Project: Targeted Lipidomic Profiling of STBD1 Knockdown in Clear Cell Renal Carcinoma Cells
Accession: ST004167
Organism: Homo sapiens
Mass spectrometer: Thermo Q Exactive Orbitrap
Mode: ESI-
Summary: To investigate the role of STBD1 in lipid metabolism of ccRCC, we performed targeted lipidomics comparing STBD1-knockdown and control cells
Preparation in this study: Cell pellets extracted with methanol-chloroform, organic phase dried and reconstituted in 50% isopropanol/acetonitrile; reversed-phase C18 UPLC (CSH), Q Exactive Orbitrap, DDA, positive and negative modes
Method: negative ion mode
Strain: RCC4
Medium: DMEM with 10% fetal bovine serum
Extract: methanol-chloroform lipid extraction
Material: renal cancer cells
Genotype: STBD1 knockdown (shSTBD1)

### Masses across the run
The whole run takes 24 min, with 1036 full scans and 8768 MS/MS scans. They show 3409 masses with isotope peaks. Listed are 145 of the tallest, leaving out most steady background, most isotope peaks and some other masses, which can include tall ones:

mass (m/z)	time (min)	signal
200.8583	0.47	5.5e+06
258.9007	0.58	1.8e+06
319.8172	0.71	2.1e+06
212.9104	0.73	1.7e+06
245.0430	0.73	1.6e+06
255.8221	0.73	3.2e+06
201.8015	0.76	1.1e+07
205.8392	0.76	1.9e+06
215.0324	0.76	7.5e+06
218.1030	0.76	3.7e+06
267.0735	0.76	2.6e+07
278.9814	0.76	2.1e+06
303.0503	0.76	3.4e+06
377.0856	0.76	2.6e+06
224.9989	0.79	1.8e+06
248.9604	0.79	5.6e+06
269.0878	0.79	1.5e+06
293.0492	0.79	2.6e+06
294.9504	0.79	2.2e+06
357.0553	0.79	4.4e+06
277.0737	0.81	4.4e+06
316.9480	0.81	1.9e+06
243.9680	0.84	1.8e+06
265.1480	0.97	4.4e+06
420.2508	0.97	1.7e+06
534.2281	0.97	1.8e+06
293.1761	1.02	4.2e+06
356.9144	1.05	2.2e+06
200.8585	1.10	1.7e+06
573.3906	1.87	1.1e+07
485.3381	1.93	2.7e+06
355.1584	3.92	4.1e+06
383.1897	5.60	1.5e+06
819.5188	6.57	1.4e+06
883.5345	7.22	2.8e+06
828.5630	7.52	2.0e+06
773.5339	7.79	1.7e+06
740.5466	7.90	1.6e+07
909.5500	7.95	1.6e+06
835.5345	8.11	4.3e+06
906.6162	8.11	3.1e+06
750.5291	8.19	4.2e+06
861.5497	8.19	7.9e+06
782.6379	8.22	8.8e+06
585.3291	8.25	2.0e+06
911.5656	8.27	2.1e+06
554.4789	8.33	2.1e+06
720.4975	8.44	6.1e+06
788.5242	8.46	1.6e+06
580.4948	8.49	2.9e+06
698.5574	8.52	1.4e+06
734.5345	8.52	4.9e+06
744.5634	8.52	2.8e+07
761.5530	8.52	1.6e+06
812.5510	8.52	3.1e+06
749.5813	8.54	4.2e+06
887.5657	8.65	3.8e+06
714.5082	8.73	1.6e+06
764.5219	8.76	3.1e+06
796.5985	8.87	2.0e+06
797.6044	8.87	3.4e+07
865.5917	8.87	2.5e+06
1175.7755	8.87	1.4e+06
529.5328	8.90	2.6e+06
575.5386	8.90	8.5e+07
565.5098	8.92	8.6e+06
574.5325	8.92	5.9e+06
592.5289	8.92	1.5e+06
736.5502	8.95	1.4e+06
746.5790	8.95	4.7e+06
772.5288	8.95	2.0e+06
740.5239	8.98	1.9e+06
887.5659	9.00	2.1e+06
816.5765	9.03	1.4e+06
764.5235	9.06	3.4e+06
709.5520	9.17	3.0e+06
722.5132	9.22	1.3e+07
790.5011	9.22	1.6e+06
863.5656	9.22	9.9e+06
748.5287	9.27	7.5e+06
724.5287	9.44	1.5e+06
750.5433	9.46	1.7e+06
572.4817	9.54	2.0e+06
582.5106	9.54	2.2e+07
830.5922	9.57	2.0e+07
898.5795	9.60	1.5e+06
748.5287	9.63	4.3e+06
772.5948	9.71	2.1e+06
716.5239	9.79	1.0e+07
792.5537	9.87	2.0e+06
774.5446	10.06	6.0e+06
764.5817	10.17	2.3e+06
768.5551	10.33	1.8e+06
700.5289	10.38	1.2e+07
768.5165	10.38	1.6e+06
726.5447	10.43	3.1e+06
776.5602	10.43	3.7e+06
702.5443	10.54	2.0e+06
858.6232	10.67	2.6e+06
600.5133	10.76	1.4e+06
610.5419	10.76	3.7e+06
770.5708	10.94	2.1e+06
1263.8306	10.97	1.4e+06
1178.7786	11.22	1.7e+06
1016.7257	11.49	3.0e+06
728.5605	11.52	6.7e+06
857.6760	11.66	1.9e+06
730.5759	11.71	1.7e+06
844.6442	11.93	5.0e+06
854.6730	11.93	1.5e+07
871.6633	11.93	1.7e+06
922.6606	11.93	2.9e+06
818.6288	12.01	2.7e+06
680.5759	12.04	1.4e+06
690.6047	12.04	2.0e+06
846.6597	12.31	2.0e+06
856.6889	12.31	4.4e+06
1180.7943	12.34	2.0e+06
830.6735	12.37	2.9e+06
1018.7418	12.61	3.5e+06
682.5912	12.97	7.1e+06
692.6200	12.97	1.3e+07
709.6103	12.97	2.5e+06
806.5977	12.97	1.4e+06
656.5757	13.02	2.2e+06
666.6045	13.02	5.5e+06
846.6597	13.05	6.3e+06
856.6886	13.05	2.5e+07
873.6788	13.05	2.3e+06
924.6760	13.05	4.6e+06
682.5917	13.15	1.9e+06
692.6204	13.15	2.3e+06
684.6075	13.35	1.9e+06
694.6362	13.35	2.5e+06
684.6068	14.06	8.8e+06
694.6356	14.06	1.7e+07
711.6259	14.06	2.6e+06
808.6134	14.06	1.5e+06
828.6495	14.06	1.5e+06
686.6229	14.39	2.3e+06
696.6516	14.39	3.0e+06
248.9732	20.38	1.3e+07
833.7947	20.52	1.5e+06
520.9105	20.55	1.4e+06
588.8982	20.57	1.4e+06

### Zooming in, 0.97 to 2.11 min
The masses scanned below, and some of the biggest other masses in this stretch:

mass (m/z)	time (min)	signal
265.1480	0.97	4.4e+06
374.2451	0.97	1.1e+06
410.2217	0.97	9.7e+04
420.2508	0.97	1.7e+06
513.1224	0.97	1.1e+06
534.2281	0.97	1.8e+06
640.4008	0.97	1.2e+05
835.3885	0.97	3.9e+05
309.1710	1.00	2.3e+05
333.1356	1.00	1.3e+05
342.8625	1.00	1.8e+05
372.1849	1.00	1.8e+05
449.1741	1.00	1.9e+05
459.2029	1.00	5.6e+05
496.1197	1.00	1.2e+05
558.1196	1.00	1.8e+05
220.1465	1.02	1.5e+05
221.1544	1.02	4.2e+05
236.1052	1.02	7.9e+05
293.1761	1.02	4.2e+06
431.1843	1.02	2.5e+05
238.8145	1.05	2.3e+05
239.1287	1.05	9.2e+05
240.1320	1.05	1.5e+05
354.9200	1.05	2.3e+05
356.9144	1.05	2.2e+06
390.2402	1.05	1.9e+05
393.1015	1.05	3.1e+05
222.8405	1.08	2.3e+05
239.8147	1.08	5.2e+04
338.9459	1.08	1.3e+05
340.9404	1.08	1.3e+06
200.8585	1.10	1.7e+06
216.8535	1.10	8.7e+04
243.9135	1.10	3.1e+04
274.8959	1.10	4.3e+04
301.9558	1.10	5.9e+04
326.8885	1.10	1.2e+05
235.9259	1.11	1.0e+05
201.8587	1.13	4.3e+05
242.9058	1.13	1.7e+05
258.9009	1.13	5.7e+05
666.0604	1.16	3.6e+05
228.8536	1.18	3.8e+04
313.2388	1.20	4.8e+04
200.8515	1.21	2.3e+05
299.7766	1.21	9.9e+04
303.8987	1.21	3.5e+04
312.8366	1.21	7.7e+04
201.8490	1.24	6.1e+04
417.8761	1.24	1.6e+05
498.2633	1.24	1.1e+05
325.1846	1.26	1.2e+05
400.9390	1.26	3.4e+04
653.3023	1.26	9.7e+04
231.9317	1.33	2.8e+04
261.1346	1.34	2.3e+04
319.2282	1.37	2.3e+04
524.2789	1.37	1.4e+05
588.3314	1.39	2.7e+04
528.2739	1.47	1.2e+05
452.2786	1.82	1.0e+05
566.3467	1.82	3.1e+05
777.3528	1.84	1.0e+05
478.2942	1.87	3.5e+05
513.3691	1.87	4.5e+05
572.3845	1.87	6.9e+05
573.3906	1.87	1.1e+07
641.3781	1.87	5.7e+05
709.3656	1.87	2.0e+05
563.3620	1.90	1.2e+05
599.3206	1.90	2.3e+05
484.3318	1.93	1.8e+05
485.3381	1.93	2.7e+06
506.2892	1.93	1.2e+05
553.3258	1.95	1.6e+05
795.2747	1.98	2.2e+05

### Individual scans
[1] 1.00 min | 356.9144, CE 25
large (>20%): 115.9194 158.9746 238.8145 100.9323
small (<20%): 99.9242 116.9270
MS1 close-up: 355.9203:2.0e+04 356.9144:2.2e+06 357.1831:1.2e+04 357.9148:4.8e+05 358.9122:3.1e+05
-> Likely inorganic or metal-containing ion. Confidence 0.80.

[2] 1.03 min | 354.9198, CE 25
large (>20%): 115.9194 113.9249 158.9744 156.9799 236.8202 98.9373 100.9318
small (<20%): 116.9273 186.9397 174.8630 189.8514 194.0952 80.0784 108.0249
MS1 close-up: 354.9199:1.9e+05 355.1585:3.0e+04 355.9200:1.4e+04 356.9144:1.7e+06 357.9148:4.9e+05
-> Likely inorganic or metal-containing ion. Confidence 0.80.

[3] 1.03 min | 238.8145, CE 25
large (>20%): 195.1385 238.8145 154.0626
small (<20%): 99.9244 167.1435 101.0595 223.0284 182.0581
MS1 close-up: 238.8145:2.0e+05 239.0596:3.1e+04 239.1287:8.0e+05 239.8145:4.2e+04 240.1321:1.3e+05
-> Likely inorganic or metal-containing ion. A better scan would help confirm this. Confidence 0.78. The spectrum may be mixed.

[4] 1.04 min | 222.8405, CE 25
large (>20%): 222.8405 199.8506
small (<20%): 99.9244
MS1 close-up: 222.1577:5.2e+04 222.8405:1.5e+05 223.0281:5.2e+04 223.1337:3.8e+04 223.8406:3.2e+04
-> Likely inorganic or metal-containing ion. Confidence 0.65.

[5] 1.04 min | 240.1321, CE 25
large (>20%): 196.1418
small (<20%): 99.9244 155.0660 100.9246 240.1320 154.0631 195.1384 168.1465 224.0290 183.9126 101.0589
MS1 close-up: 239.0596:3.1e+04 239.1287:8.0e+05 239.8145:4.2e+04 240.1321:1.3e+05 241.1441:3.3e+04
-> Ion formula probably C13H19O4-. The selected precursor is its M+1 isotope peak.

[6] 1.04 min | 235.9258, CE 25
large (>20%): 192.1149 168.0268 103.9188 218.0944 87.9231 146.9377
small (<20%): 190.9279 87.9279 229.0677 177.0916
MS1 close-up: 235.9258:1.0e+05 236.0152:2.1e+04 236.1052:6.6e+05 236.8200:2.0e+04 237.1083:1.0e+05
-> Likely inorganic or metal-containing ion. A better scan would help confirm this. Confidence 0.78. The spectrum may be mixed.

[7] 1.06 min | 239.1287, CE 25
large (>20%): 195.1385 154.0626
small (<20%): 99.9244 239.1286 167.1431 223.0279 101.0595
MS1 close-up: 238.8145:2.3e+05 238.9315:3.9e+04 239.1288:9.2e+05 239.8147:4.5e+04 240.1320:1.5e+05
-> C13H19O4-; most likely C13H20O4 as [M-H]-. No structure assigned. A better scan would help confirm this. Confidence 0.79.
Peaks: 154.0626 C8H10O3-• | 167.1431 C11H19O- | 195.1385 C12H19O2- | 239.1286 precursor
Ranked candidates for C13H20O4 [M-H]-: 2-heptyl-4-methyl-5-oxo-2H-furan-3-carboxylic acid, CCCCCCCC1OC(=O)C(C)=C1C(=O)O 25% | 4-heptyl-3,3a,4,6a-tetrahydrofuro[2,3-c]furan-2,6-dione, CCCCCCCC1OC(=O)C2OC(=O)CC12 6% | other 69%

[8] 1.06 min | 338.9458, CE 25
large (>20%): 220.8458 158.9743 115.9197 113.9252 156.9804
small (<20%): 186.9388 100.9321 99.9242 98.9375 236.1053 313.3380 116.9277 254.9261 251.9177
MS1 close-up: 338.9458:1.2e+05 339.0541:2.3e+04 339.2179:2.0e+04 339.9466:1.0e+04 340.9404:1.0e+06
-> Likely inorganic or metal-containing ion. Confidence 0.80.

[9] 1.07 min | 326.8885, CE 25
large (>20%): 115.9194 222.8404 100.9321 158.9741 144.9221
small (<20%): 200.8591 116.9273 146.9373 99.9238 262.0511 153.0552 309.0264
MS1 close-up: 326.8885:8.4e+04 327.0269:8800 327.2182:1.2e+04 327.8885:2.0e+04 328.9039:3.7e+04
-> Likely inorganic or metal-containing ion. Confidence 0.80.

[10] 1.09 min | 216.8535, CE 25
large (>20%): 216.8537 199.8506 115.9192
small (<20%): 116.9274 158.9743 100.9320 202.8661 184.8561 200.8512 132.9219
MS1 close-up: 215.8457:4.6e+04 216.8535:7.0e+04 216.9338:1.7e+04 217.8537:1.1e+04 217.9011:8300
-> Likely inorganic or metal-containing ion. Confidence 0.80.

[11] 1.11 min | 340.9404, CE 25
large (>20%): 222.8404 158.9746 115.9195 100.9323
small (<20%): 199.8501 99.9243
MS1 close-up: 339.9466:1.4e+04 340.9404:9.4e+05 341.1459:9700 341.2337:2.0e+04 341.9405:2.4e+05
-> Likely inorganic or metal-containing ion. Confidence 0.80.

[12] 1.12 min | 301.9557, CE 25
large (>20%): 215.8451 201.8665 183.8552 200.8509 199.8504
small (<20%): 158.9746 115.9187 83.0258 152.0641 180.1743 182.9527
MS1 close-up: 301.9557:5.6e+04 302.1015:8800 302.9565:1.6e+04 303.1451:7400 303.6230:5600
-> Likely inorganic or metal-containing ion. Confidence 0.80.

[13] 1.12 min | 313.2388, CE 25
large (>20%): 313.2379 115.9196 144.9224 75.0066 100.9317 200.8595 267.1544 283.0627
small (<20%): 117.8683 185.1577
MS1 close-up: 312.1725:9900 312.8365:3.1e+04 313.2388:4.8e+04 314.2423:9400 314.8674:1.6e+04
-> Ion formula probably C18H33O4-. A better scan would help confirm this. Much of the strong signal is not assigned to this ion.

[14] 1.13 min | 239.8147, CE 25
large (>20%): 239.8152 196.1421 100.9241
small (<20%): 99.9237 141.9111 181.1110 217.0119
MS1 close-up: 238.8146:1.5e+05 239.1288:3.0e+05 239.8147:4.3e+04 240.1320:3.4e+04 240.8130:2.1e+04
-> Likely inorganic or metal-containing ion. Confidence 0.80.

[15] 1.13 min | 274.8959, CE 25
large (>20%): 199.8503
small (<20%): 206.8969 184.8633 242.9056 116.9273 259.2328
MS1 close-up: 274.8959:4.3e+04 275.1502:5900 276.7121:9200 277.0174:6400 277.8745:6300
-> Likely inorganic or metal-containing ion. Confidence 0.80.

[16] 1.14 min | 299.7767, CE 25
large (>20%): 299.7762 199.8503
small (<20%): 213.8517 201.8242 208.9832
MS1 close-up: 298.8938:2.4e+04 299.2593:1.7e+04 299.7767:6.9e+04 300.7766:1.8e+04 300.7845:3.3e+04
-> Likely inorganic or metal-containing ion. Confidence 0.65.

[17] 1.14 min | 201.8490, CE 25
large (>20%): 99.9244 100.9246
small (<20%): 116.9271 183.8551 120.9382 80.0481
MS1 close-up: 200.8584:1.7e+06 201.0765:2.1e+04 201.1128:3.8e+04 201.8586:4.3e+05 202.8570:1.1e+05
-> Likely inorganic or metal-containing ion. Confidence 0.80. The spectrum may be mixed.

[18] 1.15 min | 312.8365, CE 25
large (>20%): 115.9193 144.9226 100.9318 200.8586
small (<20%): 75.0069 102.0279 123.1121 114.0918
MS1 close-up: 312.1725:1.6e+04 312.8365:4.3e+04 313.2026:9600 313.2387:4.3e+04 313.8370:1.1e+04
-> Likely inorganic or metal-containing ion. Confidence 0.80. The spectrum may be mixed.

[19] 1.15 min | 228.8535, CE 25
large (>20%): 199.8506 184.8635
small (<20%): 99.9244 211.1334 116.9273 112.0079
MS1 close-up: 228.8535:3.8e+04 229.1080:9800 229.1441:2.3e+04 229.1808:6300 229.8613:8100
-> Likely inorganic or metal-containing ion. Confidence 0.80. The spectrum may be mixed.

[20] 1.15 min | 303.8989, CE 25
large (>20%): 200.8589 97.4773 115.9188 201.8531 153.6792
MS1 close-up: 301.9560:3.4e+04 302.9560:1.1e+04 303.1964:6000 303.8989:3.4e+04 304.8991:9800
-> Likely inorganic or metal-containing ion. A better scan would help confirm this. Confidence 0.78.

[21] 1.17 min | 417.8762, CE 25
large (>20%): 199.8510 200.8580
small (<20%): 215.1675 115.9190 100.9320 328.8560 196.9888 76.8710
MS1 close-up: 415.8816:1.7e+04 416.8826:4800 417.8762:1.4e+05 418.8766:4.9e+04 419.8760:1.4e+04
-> Likely inorganic or metal-containing ion. Confidence 0.65.

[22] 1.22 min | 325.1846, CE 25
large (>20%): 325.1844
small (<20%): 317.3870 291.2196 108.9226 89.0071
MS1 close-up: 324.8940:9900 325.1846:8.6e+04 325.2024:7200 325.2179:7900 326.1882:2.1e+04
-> Ion formula probably C18H29O3S-.

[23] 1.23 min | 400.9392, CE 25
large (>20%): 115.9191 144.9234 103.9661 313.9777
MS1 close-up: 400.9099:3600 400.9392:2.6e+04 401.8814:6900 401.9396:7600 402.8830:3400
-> Likely inorganic or metal-containing ion. Confidence 0.65.

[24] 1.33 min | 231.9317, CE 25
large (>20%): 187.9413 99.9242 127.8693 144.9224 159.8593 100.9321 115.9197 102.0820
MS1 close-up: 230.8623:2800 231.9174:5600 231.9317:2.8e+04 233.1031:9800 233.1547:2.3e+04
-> Likely inorganic or metal-containing ion. Confidence 0.80.

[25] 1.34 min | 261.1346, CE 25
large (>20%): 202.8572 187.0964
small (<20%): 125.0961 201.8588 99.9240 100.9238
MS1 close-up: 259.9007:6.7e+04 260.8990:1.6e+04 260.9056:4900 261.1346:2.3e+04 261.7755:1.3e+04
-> Ion formula probably C12H21O6-. This ion alone may not settle the call. Much of the strong signal is not assigned to this ion.

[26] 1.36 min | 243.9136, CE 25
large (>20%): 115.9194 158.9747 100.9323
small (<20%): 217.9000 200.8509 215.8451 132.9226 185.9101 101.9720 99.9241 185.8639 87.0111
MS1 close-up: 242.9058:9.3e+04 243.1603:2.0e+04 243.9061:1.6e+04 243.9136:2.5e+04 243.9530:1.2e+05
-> Likely inorganic or metal-containing ion. Confidence 0.65. The spectrum may be mixed.

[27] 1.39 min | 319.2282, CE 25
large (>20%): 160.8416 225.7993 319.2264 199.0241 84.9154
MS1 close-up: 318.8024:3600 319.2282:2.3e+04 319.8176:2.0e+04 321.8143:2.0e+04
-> Ion formula probably C20H31O3-. Much of the strong signal is not assigned to this ion.

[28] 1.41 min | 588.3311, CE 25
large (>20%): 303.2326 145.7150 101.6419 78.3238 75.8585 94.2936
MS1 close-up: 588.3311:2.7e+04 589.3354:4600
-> Ion formula probably C29H51NO9P-. A better scan would help confirm this. Much of the strong signal is not assigned to this ion.

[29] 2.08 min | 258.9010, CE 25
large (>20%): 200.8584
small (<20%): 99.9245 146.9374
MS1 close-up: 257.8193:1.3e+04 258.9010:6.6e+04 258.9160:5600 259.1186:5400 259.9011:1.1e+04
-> Likely inorganic or metal-containing ion. A better scan would help confirm this. Confidence 0.78.

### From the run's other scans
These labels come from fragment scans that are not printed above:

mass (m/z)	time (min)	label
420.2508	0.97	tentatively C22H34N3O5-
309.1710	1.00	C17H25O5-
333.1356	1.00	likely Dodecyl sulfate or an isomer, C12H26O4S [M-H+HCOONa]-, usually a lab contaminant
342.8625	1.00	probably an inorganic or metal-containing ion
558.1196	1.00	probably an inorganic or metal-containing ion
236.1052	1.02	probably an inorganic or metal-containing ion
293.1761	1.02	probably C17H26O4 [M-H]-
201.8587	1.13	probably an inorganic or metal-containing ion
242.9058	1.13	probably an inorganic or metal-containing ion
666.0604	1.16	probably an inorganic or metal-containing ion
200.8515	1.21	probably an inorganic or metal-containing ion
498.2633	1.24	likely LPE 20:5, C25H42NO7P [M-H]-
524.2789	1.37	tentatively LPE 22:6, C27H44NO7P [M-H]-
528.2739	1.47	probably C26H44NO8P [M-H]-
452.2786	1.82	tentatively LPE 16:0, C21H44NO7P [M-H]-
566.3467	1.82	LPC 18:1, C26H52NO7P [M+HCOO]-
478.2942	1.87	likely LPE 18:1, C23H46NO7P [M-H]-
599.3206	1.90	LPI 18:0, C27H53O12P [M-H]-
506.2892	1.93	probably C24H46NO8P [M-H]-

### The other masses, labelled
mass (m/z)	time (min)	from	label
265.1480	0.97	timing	probably [M-H]- of the molecule that gives 333.1356 (likely Dodecyl sulfate or an isomer), usually a lab contaminant
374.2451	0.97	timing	probably [M-H]- of the molecule that gives 420.2508 (tentatively C21H33N3O3)
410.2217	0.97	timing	probably [M+Cl]- of the molecule that gives 420.2508 (tentatively C21H33N3O3)
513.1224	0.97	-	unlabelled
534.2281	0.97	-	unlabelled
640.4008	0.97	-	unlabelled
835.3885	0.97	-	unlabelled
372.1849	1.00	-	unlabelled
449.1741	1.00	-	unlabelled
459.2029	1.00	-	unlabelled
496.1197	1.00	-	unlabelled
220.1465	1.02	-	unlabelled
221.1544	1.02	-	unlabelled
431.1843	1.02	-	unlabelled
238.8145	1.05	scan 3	probably an inorganic or metal-containing ion
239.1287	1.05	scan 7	probably C13H20O4 [M-H]-
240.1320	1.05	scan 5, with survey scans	probably an isotope peak of 239.1287
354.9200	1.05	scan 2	probably an inorganic or metal-containing ion
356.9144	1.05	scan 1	probably an inorganic or metal-containing ion
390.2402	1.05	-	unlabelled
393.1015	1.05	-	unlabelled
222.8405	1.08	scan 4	probably an inorganic or metal-containing ion
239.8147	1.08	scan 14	probably an inorganic or metal-containing ion
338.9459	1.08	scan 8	probably an inorganic or metal-containing ion
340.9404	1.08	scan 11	probably an inorganic or metal-containing ion
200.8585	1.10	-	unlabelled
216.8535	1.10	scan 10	probably an inorganic or metal-containing ion
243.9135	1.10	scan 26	probably an inorganic or metal-containing ion
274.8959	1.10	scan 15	probably an inorganic or metal-containing ion
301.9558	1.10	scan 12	probably an inorganic or metal-containing ion
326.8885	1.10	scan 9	probably an inorganic or metal-containing ion
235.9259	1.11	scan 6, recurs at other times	probably an inorganic or metal-containing ion (perhaps background, or a peak's tail)
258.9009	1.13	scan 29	probably an inorganic or metal-containing ion
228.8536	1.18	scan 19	probably an inorganic or metal-containing ion
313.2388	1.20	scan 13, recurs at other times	tentatively C18H33O4- (the spectrum may be mixed) (perhaps background, or a peak's tail)
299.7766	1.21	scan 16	probably an inorganic or metal-containing ion
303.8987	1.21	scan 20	probably an inorganic or metal-containing ion
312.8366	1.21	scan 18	probably an inorganic or metal-containing ion
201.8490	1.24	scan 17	probably an inorganic or metal-containing ion
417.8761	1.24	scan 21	probably an inorganic or metal-containing ion
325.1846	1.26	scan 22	tentatively C18H29O3S-
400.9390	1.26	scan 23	probably an inorganic or metal-containing ion
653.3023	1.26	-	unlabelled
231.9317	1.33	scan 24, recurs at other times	probably an inorganic or metal-containing ion (perhaps background, or a peak's tail)
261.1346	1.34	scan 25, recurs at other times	tentatively C12H21O6- (the spectrum may be mixed) (perhaps background, or a peak's tail)
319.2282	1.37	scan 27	tentatively C20H31O3- (the spectrum may be mixed)
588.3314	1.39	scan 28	tentatively C29H51NO9P- (the spectrum may be mixed)
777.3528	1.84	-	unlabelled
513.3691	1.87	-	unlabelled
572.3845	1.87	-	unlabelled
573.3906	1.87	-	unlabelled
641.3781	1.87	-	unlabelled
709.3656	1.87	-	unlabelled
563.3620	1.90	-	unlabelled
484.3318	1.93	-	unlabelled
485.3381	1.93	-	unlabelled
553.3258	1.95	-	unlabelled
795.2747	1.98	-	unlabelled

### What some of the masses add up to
- At 0.97 min, 3 masses probably come from one molecule, C21H33N3O3: 420.2508 [M+HCOO]-, 374.2451 [M-H]- and 410.2217 [M+Cl]-.
- At 1.00 min, 2 masses probably come from one molecule, likely Dodecyl sulfate or an isomer (C12H26O4S), usually a lab contaminant: 333.1356 [M-H+HCOONa]- and 265.1480 [M-H]-.